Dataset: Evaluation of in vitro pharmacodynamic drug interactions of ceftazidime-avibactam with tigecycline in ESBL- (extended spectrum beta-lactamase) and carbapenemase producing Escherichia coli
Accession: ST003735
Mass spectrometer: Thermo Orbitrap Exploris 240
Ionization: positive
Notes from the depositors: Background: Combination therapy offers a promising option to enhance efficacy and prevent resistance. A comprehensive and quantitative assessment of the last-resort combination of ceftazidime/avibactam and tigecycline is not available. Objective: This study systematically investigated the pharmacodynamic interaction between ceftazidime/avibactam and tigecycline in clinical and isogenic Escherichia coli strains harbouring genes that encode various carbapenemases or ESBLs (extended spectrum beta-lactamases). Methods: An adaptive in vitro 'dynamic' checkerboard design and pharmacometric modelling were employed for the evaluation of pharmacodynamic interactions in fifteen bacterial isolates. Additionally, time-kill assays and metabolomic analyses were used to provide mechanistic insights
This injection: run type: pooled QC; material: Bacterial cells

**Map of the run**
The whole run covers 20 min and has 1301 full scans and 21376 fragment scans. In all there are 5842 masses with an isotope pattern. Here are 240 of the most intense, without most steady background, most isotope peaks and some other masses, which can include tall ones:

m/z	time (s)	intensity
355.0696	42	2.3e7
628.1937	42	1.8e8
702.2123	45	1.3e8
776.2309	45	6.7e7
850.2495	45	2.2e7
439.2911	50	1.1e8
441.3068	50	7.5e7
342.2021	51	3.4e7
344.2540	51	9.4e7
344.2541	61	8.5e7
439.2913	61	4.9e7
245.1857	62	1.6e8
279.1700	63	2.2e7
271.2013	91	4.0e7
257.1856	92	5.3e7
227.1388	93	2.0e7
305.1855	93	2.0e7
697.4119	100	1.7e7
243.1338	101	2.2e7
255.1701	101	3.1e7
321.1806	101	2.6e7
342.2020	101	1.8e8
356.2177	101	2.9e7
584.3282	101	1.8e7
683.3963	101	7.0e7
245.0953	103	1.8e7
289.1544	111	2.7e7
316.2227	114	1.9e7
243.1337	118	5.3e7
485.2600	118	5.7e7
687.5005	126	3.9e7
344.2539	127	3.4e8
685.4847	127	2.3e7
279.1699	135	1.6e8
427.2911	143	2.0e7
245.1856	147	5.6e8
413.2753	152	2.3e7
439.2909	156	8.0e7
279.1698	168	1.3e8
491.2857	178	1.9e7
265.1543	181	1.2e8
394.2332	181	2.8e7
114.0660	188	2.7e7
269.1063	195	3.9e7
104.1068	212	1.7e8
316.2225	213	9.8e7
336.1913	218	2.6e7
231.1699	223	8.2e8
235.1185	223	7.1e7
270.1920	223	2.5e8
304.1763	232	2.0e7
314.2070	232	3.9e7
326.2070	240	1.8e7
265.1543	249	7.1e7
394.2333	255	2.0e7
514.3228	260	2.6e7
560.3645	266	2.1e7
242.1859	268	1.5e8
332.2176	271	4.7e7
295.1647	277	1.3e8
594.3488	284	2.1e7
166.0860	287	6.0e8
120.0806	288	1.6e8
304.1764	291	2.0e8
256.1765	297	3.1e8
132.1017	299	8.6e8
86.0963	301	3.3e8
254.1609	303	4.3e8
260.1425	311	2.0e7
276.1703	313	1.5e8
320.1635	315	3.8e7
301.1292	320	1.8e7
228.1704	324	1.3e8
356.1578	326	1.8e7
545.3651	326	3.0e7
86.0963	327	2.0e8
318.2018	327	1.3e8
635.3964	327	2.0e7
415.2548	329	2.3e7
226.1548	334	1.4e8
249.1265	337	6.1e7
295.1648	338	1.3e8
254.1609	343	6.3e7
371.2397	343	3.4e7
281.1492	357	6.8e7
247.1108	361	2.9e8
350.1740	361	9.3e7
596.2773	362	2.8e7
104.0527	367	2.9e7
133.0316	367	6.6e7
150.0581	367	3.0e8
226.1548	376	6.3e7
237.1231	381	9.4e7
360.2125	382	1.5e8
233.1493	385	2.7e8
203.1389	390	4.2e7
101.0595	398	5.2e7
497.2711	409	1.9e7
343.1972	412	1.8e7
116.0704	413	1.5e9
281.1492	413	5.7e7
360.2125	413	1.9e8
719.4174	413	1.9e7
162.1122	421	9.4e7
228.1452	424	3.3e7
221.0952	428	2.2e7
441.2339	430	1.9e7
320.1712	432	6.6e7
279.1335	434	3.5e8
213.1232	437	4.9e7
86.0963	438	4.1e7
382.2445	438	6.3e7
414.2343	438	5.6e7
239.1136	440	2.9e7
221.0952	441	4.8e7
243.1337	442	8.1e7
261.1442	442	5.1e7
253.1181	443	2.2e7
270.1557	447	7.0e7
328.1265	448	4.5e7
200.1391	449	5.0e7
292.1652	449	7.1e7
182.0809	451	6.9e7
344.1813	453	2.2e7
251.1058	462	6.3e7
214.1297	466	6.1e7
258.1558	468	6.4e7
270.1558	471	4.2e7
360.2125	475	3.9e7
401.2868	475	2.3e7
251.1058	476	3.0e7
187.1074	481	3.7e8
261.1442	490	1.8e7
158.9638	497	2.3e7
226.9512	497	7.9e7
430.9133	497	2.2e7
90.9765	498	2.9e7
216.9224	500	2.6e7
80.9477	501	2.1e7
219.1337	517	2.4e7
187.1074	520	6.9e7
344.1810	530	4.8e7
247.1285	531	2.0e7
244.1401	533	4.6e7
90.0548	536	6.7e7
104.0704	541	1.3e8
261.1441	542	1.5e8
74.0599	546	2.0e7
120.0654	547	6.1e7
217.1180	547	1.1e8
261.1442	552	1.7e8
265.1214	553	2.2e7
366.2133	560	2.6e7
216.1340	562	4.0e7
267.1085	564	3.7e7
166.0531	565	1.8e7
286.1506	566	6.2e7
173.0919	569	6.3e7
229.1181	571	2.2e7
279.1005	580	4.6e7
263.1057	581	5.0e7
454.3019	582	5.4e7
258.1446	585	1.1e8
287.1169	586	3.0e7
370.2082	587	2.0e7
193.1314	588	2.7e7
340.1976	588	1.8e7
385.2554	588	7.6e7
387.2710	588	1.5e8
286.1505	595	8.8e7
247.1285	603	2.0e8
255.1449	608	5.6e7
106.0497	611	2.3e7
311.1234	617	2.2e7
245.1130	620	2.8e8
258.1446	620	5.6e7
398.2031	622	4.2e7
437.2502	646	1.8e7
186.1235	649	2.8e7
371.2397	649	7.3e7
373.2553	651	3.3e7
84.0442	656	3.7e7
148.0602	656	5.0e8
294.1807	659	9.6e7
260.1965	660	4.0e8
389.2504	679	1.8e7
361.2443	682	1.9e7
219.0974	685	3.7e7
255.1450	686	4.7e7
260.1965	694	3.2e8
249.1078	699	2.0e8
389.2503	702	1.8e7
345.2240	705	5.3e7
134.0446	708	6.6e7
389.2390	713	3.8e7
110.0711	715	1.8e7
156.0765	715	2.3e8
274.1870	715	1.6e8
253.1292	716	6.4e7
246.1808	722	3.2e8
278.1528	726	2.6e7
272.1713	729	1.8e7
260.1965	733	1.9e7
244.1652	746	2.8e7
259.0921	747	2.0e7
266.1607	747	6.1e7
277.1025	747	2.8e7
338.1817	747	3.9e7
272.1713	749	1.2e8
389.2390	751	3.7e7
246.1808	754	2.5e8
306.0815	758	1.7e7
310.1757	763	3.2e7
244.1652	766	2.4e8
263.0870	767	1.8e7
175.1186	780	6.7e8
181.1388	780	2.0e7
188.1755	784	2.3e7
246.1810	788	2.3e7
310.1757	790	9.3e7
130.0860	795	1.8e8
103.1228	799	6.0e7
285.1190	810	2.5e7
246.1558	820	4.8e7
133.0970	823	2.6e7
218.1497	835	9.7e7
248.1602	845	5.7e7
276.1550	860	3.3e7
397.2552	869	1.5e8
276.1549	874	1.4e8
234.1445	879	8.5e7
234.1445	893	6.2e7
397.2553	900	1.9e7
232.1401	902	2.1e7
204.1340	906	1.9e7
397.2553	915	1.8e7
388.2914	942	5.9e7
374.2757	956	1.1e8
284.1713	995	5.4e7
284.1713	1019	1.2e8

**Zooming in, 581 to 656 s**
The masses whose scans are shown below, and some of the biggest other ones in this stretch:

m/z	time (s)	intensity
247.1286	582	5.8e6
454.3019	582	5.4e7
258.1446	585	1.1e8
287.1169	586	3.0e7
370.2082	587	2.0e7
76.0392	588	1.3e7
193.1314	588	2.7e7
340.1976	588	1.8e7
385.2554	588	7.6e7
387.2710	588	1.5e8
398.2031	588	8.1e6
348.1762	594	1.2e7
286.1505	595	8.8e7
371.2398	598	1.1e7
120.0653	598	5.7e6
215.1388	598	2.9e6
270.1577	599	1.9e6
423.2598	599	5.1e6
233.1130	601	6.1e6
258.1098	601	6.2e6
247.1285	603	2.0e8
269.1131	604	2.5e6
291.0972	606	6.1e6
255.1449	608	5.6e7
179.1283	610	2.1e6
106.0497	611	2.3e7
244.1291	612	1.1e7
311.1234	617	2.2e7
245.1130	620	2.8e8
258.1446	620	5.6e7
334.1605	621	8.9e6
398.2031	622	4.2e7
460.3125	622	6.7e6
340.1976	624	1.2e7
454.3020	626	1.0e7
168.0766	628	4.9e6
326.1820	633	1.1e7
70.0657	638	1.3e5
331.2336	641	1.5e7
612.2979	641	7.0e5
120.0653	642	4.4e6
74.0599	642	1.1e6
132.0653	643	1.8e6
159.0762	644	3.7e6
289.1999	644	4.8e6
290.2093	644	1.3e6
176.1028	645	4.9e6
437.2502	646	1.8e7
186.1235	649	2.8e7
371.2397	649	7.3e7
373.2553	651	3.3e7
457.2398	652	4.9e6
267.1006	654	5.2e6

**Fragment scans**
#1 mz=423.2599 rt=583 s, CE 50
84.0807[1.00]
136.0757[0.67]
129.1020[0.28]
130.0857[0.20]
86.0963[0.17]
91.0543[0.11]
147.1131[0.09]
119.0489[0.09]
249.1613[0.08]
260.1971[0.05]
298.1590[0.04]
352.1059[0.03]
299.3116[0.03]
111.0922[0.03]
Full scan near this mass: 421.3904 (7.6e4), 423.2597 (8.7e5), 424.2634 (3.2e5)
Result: Likely formula C21H34N4O5 ([M+H]+, ion C21H35N4O5+). Confidence 0.98. Class: Polypeptides.
Peak assignments: 84.0807 = C5H10N+ | 86.0963 = C5H12N+ | 91.0543 = C7H7+ | 119.0489 = C8H7O+ | 129.1020 = C6H13N2O+ | 130.0857 = C6H12NO2+ | 136.0757 = C8H10NO+ | 147.1131 = C6H15N2O2+ | 260.1971 = C12H26N3O3+
Chance of each structure for C21H34N4O5 [M+H]+: 18% tyrosylleucyllysine, CC(C)CC(NC(=O)C(N)Cc1ccc(O)cc1)C(=O)NC(CCCCN)C(=O)O | 4% tyrosylisoleucyllysine, CCC(C)C(NC(=O)C(N)Cc1ccc(O)cc1)C(=O)NC(CCCCN)C(=O)O | 78% something else

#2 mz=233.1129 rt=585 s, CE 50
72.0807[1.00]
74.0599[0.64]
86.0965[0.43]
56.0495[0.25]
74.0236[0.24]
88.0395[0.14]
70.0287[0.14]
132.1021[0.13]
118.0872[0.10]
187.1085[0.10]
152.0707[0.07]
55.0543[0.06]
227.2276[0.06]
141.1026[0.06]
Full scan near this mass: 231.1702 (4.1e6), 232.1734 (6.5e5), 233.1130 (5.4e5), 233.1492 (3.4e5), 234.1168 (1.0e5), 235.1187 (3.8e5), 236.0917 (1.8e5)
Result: Tentatively Aspartyl-Valine, CC(C)C(NC(=O)C(N)CC(=O)O)C(=O)O or a related isomer (C9H16N2O5, [M+H]+). Confidence 0.66.
Peak assignments: 55.0543 = C4H7+ | 56.0495 = C3H6N+ | 70.0287 = C3H4NO+ | 72.0807 = C4H10N+ | 74.0236 = C2H4NO2+ | 74.0599 = C3H8NO+ | 86.0965 = C5H12N+ | 88.0395 = C3H6NO2+ | 132.1021 = C6H14NO2+ | 141.1026 = C7H13N2O+ | 152.0707 = C8H10NO2+ | 187.1085 = C8H15N2O3+
Chance of each structure for C9H16N2O5 [M+H]+: 13% CC(C)C(NC(=O)CC(N)C(=O)O)C(=O)O | 13% Aspartyl-Valine, CC(C)C(NC(=O)C(N)CC(=O)O)C(=O)O | 74% something else

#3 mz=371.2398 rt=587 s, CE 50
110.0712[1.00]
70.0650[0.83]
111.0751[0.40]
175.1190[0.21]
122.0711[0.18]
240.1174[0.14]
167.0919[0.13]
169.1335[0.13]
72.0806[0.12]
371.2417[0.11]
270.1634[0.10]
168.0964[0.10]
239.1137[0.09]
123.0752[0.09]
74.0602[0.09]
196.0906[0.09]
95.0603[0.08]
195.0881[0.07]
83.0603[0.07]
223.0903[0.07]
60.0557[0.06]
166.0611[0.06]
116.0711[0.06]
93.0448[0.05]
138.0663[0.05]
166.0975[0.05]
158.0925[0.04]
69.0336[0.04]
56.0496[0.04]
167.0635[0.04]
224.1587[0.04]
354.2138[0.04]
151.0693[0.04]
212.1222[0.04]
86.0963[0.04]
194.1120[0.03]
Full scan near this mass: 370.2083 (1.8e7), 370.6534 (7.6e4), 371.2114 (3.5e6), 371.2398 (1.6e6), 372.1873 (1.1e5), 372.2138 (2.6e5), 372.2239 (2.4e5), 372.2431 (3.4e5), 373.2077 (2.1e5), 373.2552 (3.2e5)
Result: Tentatively prolylvalylarginine, CC(C)C(NC(=O)C1CCCN1)C(=O)NC(CCCN=C(N)N)C(=O)O or a related isomer (C16H30N6O4, [M+H]+). Confidence 0.60. Class: Polypeptides. This scan alone may not settle the call. The spectrum may be mixed.
Peak assignments: 56.0496 = C3H6N+ | 69.0336 = C4H5O+ | 70.0650 = C4H8N+ | 72.0806 = C4H10N+ | 74.0602 = C3H8NO+ | 83.0603 = C4H7N2+ | 93.0448 = C5H5N2+ | 95.0603 = C5H7N2+ | 110.0712 = C5H8N3+ | 116.0711 = C5H10NO2+ | 122.0711 = C6H8N3+ | 138.0663 = C6H8N3O+ | 158.0925 = C6H12N3O2+ | 166.0611 = C7H8N3O2+ | 166.0975 = C8H12N3O+ | 167.0919 = C7H11N4O+ | 169.1335 = C9H17N2O+ | 175.1190 = C6H15N4O2+ | 195.0881 = C8H11N4O2+ | 239.1137 = C10H15N4O3+ | 371.2417 = C16H31N6O4+ (precursor)

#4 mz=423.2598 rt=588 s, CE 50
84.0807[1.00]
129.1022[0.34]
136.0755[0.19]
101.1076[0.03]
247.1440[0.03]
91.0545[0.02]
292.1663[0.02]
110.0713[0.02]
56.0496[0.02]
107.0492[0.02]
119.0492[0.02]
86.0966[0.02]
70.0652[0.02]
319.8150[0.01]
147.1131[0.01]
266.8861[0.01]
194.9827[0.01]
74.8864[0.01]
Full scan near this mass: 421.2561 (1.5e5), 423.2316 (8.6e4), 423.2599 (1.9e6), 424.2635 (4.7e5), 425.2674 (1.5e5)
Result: Likely formula C21H34N4O5 ([M+H]+, ion C21H35N4O5+). Confidence 1.00. Class: Polypeptides.
Peak assignments: 84.0807 = C5H10N+ | 129.1022 = C6H13N2O+ | 136.0755 = C8H10NO+

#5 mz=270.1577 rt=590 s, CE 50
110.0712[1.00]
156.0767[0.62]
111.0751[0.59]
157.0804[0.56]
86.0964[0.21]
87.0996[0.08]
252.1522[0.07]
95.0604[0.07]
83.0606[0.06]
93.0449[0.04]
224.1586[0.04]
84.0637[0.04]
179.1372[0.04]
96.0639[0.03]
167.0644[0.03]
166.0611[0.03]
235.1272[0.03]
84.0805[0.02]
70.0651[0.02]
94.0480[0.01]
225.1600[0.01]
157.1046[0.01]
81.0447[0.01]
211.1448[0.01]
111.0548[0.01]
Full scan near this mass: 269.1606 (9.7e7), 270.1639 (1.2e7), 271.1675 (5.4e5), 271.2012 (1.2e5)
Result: Low-mass fragments fit 156.0767 C6H10N3O2+, 110.0712 C5H8N3+, 95.0604 C5H7N2+, 86.0964 C5H12N+, 83.0606 C4H7N2+. Commonly read as 110.0712 (histidine immonium), 86.0964 (leucine or isoleucine immonium), though other structures fit. The spectrum may be mixed.

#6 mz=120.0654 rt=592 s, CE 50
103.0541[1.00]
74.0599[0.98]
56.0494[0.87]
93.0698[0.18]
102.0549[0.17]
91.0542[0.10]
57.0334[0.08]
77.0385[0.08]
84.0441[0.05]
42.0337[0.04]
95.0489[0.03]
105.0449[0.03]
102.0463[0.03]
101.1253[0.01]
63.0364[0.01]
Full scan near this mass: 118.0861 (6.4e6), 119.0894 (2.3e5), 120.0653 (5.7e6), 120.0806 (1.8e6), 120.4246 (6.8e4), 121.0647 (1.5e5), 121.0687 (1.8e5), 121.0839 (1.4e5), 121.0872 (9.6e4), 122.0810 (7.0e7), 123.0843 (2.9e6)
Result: Ion formula C4H10NO3+; adduct and structure open. Confidence 1.00. Class: Carboxylic acids and derivatives.
Peak assignments: 42.0337 = C2H4N+ | 56.0494 = C3H6N+ | 57.0334 = C3H5O+ | 74.0599 = C3H8NO+ | 84.0441 = C4H6NO+ | 102.0549 = C4H8NO2+

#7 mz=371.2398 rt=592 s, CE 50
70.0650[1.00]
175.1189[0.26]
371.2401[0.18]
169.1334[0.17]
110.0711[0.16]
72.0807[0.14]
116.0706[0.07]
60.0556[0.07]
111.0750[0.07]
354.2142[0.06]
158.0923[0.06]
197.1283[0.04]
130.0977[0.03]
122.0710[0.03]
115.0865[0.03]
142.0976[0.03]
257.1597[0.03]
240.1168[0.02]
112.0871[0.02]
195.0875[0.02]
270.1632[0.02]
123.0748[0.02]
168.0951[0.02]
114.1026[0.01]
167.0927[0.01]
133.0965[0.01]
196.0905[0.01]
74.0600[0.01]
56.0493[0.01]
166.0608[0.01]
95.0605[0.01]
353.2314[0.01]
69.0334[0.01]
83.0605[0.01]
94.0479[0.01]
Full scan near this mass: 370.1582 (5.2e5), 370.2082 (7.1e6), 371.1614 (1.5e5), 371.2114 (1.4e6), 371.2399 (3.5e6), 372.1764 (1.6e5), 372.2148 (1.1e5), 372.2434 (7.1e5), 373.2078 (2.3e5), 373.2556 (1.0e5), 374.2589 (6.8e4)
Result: Tentatively prolylvalylarginine, CC(C)C(NC(=O)C1CCCN1)C(=O)NC(CCCN=C(N)N)C(=O)O or a related isomer (C16H30N6O4, [M+H]+). Confidence 0.65. Class: Polypeptides.
Peak assignments: 70.0650 = C4H8N+ | 72.0807 = C4H10N+ | 110.0711 = C5H8N3+ | 116.0706 = C5H10NO2+ | 158.0923 = C6H12N3O2+ | 169.1334 = C9H17N2O+ | 175.1189 = C6H15N4O2+ | 354.2142 = C16H28N5O4+ | 371.2401 = C16H31N6O4+ (precursor)

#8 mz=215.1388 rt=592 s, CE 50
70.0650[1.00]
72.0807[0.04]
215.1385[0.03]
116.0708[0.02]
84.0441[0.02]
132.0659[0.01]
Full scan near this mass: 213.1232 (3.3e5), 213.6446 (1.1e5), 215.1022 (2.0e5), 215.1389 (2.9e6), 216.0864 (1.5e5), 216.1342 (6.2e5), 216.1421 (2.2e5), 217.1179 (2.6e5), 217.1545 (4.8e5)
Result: Likely H-Pro-Val-OH, CC(C)C(NC(=O)C1CCCN1)C(=O)O or a close isomer (C10H18N2O3, [M+H]+). Confidence 0.78. Class: Carboxylic acids and derivatives.
Peak assignments: 70.0650 = C4H8N+ | 72.0807 = C4H10N+ | 215.1385 = C10H19N2O3+ (precursor)

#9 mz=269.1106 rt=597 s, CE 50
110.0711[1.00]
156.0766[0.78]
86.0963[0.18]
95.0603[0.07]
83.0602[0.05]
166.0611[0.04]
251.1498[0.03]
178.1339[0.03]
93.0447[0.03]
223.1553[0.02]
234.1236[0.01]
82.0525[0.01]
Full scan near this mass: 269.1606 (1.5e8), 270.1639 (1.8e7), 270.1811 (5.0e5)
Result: Ion formula C10H18N2NaO5+; adduct and structure open. Another ion of the same compound would help confirm this. The spectrum may be mixed.

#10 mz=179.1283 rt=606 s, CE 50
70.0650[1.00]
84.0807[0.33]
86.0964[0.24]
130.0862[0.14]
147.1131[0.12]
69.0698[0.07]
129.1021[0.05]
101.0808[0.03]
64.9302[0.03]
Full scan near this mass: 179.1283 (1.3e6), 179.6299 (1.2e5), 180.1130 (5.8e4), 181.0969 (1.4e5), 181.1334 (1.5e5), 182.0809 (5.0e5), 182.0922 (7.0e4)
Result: Low-mass fragments fit 147.1131 C6H15N2O2+, 86.0964 C5H12N+, 84.0807 C5H10N+, 70.0650 C4H8N+. Commonly read as 86.0964 (leucine or isoleucine immonium), 84.0807 (lysine or pipecolate immonium), 70.0650 (proline immonium), though other structures fit.

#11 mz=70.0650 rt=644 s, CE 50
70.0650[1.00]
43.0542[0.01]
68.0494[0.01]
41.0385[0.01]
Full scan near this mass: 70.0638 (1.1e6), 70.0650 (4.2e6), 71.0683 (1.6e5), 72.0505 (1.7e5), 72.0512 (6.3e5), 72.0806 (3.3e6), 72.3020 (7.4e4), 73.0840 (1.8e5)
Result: Ion formula C4H8N+; adduct and structure open. Confidence 0.99.
Peak assignments: 41.0385 = C3H5+ | 43.0542 = C3H7+ | 70.0650 = C4H8N+ (precursor)

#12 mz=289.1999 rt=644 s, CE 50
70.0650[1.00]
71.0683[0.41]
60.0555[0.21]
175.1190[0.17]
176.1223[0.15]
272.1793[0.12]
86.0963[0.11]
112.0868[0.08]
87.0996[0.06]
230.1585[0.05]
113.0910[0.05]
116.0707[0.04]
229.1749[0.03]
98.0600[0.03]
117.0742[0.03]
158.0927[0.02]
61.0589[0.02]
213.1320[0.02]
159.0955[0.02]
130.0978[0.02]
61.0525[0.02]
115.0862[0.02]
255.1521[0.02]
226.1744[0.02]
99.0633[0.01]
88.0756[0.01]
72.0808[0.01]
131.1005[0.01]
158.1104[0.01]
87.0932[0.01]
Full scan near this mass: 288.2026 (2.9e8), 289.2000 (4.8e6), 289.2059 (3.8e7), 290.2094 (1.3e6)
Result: Low-mass fragments fit 112.0868 C5H10N3+, 86.0963 C5H12N+, 70.0650 C4H8N+. Commonly read as 70.0650 (proline immonium), though other structures fit. The spectrum may be mixed.

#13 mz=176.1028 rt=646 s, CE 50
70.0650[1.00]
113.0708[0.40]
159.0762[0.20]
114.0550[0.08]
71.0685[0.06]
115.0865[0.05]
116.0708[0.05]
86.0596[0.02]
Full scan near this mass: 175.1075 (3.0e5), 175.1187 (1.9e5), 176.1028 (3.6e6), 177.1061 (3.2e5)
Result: [M+H]+ of Citrulline (C6H13N3O3); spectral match. N=C(O)NCCCC(N)C(=O)O. (Organic acids and derivatives > Carboxylic acids and derivatives).
Peak assignments: 70.0650 = C4H8N+ | 86.0596 = C4H8NO+ | 113.0708 = C5H9N2O+ | 114.0550 = C5H8NO2+ | 115.0865 = C5H11N2O+ | 116.0708 = C5H10NO2+ | 159.0762 = C6H11N2O3+

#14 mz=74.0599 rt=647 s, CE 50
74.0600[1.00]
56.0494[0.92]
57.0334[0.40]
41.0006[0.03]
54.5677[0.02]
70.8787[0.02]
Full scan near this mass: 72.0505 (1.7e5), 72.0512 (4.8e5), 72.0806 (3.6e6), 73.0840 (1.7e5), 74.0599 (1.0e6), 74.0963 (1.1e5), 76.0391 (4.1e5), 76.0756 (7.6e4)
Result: Likely formula C3H7NO ([M+H]+, ion C3H8NO+). Confidence 0.74.
Peak assignments: 56.0494 = C3H6N+ | 57.0334 = C3H5O+ | 74.0600 = C3H8NO+ (precursor)
Chance of each structure for C3H7NO [M+H]+: 28% 2-aminoprop-2-en-1-ol, C=C(N)CO | 12% Propanamide, CCC(N)=O | 10% N-Methylacetamide, CNC(C)=O | 50% something else

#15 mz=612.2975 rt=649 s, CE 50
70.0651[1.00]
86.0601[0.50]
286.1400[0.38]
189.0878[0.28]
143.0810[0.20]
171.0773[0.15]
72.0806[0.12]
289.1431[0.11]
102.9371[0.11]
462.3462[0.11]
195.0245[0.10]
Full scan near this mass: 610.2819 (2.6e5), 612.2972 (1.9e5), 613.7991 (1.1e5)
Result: Best ion formula, uncertain: C26H42N7O10+. Confidence 0.78.
Peak assignments: 70.0651 = C4H8N+ | 72.0806 = C4H10N+ | 86.0601 = C4H8NO+ | 143.0810 = C6H11N2O2+ | 195.0245 = C4H7N2O7+ | 289.1431 = C17H21O4+

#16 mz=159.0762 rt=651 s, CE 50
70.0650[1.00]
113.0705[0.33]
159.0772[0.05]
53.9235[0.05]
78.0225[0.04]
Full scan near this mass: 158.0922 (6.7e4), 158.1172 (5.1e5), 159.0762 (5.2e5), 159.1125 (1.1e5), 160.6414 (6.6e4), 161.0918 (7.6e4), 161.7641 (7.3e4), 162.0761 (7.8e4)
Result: Elutes with scan 13, and the two masses fit one molecule, C6H13N3O3, as [M+H]+ there and [M+H-NH3]+ here. The ion is then C6H11N2O3+.
Peak assignments: 70.0650 = C4H8N+ | 113.0705 = C5H9N2O+ | 159.0772 = C6H11N2O3+ (precursor)

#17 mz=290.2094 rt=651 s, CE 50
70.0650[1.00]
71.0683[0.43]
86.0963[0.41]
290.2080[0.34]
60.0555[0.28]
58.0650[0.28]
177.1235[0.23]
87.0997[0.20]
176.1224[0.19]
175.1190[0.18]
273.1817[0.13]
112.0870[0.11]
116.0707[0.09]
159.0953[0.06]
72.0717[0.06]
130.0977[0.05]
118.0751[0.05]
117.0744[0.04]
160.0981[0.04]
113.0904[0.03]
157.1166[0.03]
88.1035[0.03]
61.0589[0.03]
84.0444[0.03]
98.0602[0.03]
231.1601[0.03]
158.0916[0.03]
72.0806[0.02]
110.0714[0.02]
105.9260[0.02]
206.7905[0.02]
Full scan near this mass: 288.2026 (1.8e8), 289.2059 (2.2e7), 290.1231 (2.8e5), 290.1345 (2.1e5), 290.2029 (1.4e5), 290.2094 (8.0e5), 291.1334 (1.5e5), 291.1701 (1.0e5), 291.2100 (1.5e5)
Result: Likely formula C12H25N5O3 ([M+H]+, ion C12H26N5O3+). What was isolated is the M+2 isotope of that ion. Confidence 0.74.

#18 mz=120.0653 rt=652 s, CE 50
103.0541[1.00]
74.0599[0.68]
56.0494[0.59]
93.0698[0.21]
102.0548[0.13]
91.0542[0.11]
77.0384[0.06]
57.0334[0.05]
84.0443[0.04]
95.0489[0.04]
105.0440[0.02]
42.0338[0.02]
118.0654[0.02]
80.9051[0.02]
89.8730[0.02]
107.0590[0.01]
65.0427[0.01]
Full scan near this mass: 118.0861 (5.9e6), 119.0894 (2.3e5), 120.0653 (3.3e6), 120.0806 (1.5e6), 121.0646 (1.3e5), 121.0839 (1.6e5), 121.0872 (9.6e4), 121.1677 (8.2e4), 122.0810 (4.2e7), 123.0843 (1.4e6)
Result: Ion formula C4H10NO3+; adduct and structure open. Confidence 1.00. Class: Carboxylic acids and derivatives.
Peak assignments: 56.0494 = C3H6N+ | 57.0334 = C3H5O+ | 74.0599 = C3H8NO+ | 84.0443 = C4H6NO+ | 102.0548 = C4H8NO2+

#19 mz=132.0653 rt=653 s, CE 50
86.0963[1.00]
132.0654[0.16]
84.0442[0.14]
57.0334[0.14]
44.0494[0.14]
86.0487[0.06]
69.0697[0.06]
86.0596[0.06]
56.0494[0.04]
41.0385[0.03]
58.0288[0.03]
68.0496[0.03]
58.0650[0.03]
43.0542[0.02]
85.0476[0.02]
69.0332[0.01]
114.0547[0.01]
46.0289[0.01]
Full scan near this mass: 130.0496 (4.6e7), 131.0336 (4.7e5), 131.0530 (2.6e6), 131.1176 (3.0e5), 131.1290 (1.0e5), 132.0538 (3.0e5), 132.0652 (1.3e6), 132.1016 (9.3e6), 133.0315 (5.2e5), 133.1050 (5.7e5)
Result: Ion formula C5H10NO3+; adduct and structure open. Much of the strong signal is not assigned to this ion. The spectrum may be mixed.

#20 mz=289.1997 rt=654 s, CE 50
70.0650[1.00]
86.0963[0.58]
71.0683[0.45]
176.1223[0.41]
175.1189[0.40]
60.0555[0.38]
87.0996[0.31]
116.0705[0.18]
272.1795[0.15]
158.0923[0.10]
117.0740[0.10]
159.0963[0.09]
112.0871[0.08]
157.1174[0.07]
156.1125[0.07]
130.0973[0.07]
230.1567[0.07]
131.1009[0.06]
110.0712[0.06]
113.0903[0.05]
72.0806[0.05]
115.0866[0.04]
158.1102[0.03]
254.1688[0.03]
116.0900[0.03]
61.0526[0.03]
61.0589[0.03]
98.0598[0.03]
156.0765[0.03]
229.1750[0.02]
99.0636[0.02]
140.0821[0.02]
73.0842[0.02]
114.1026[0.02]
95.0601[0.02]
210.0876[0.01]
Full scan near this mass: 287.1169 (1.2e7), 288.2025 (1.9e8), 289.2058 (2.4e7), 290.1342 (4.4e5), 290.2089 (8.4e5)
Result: Low-mass fragments fit 158.0923 C6H12N3O2+, 156.1125 C7H14N3O+, 130.0973 C5H12N3O+, 112.0871 C5H10N3+, 110.0712 C5H8N3+, 86.0963 C5H12N+, 72.0806 C4H10N+, 70.0650 C4H8N+. Commonly read as 86.0963 (leucine or isoleucine immonium), 70.0650 (proline immonium), though other structures fit. The spectrum may be mixed.

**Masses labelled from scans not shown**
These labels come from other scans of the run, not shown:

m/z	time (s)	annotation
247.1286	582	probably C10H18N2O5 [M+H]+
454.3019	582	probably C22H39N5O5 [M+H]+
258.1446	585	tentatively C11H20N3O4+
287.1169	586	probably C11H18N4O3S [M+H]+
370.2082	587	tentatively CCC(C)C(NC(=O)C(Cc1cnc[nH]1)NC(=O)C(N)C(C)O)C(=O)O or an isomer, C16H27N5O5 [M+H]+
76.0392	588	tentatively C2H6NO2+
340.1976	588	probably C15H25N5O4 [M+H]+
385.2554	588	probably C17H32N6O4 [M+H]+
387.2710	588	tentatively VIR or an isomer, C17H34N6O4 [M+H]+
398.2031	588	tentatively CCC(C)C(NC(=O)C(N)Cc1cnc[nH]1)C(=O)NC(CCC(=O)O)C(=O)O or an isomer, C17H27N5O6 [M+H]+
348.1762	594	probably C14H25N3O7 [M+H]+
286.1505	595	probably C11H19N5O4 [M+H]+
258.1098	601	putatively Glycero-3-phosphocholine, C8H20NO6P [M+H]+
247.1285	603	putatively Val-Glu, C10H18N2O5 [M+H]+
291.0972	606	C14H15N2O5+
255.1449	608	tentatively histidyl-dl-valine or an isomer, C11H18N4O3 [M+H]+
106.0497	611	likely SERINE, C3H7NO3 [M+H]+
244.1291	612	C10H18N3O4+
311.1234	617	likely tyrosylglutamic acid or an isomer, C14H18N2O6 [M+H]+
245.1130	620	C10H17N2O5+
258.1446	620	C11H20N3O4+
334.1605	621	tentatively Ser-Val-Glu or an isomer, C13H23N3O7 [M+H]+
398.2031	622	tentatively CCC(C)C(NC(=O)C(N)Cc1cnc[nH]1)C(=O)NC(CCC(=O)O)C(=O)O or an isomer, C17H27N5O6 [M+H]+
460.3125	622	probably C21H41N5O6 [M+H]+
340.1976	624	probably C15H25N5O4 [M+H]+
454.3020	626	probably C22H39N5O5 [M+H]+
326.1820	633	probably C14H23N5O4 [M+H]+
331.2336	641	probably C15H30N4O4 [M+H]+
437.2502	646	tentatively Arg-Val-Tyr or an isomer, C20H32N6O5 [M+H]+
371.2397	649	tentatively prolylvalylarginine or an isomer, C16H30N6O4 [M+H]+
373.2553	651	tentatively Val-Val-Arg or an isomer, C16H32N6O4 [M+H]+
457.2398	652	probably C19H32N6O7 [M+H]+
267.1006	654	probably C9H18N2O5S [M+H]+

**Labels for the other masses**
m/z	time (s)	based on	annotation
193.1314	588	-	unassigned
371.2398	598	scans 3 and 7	tentatively prolylvalylarginine or an isomer, C16H30N6O4 [M+H]+ (the spectrum may be mixed)
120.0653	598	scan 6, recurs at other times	C4H10NO3+ (perhaps background, or a peak's tail)
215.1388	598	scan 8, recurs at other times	likely H-Pro-Val-OH or an isomer, C10H18N2O3 [M+H]+ (perhaps background, or a peak's tail)
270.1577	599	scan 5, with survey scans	probably an isotope peak of 269.1605
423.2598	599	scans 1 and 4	probably C21H34N4O5 [M+H]+
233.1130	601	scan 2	tentatively Aspartyl-Valine or an isomer, C9H16N2O5 [M+H]+
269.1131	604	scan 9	probably C10H18N2NaO5+ (the spectrum may be mixed)
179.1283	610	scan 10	unassigned
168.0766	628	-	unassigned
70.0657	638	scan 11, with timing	C4H8N+, probably an in-source fragment of the molecule that gives 612.2979 (tentatively C26H42N7O10+)
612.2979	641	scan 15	tentatively C26H42N7O10+
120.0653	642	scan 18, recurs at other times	C4H10NO3+ (perhaps background, or a peak's tail)
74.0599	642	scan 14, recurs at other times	probably C3H7NO [M+H]+ (perhaps background, or a peak's tail)
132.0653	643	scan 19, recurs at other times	probably C5H10NO3+ (the spectrum may be mixed) (perhaps background, or a peak's tail)
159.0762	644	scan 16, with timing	probably [M+H-NH3]+ of the molecule that gives 176.1028 (putatively Citrulline)
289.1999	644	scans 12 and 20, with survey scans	probably an isotope peak of 288.2026
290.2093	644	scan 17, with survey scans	probably an isotope peak of 288.2026
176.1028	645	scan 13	putatively Citrulline, C6H13N3O3 [M+H]+
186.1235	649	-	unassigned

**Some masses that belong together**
- At 645 s, 2 masses probably come from one molecule, putatively Citrulline (C6H13N3O3): 176.1028 [M+H]+ and 159.0762 [M+H-NH3]+.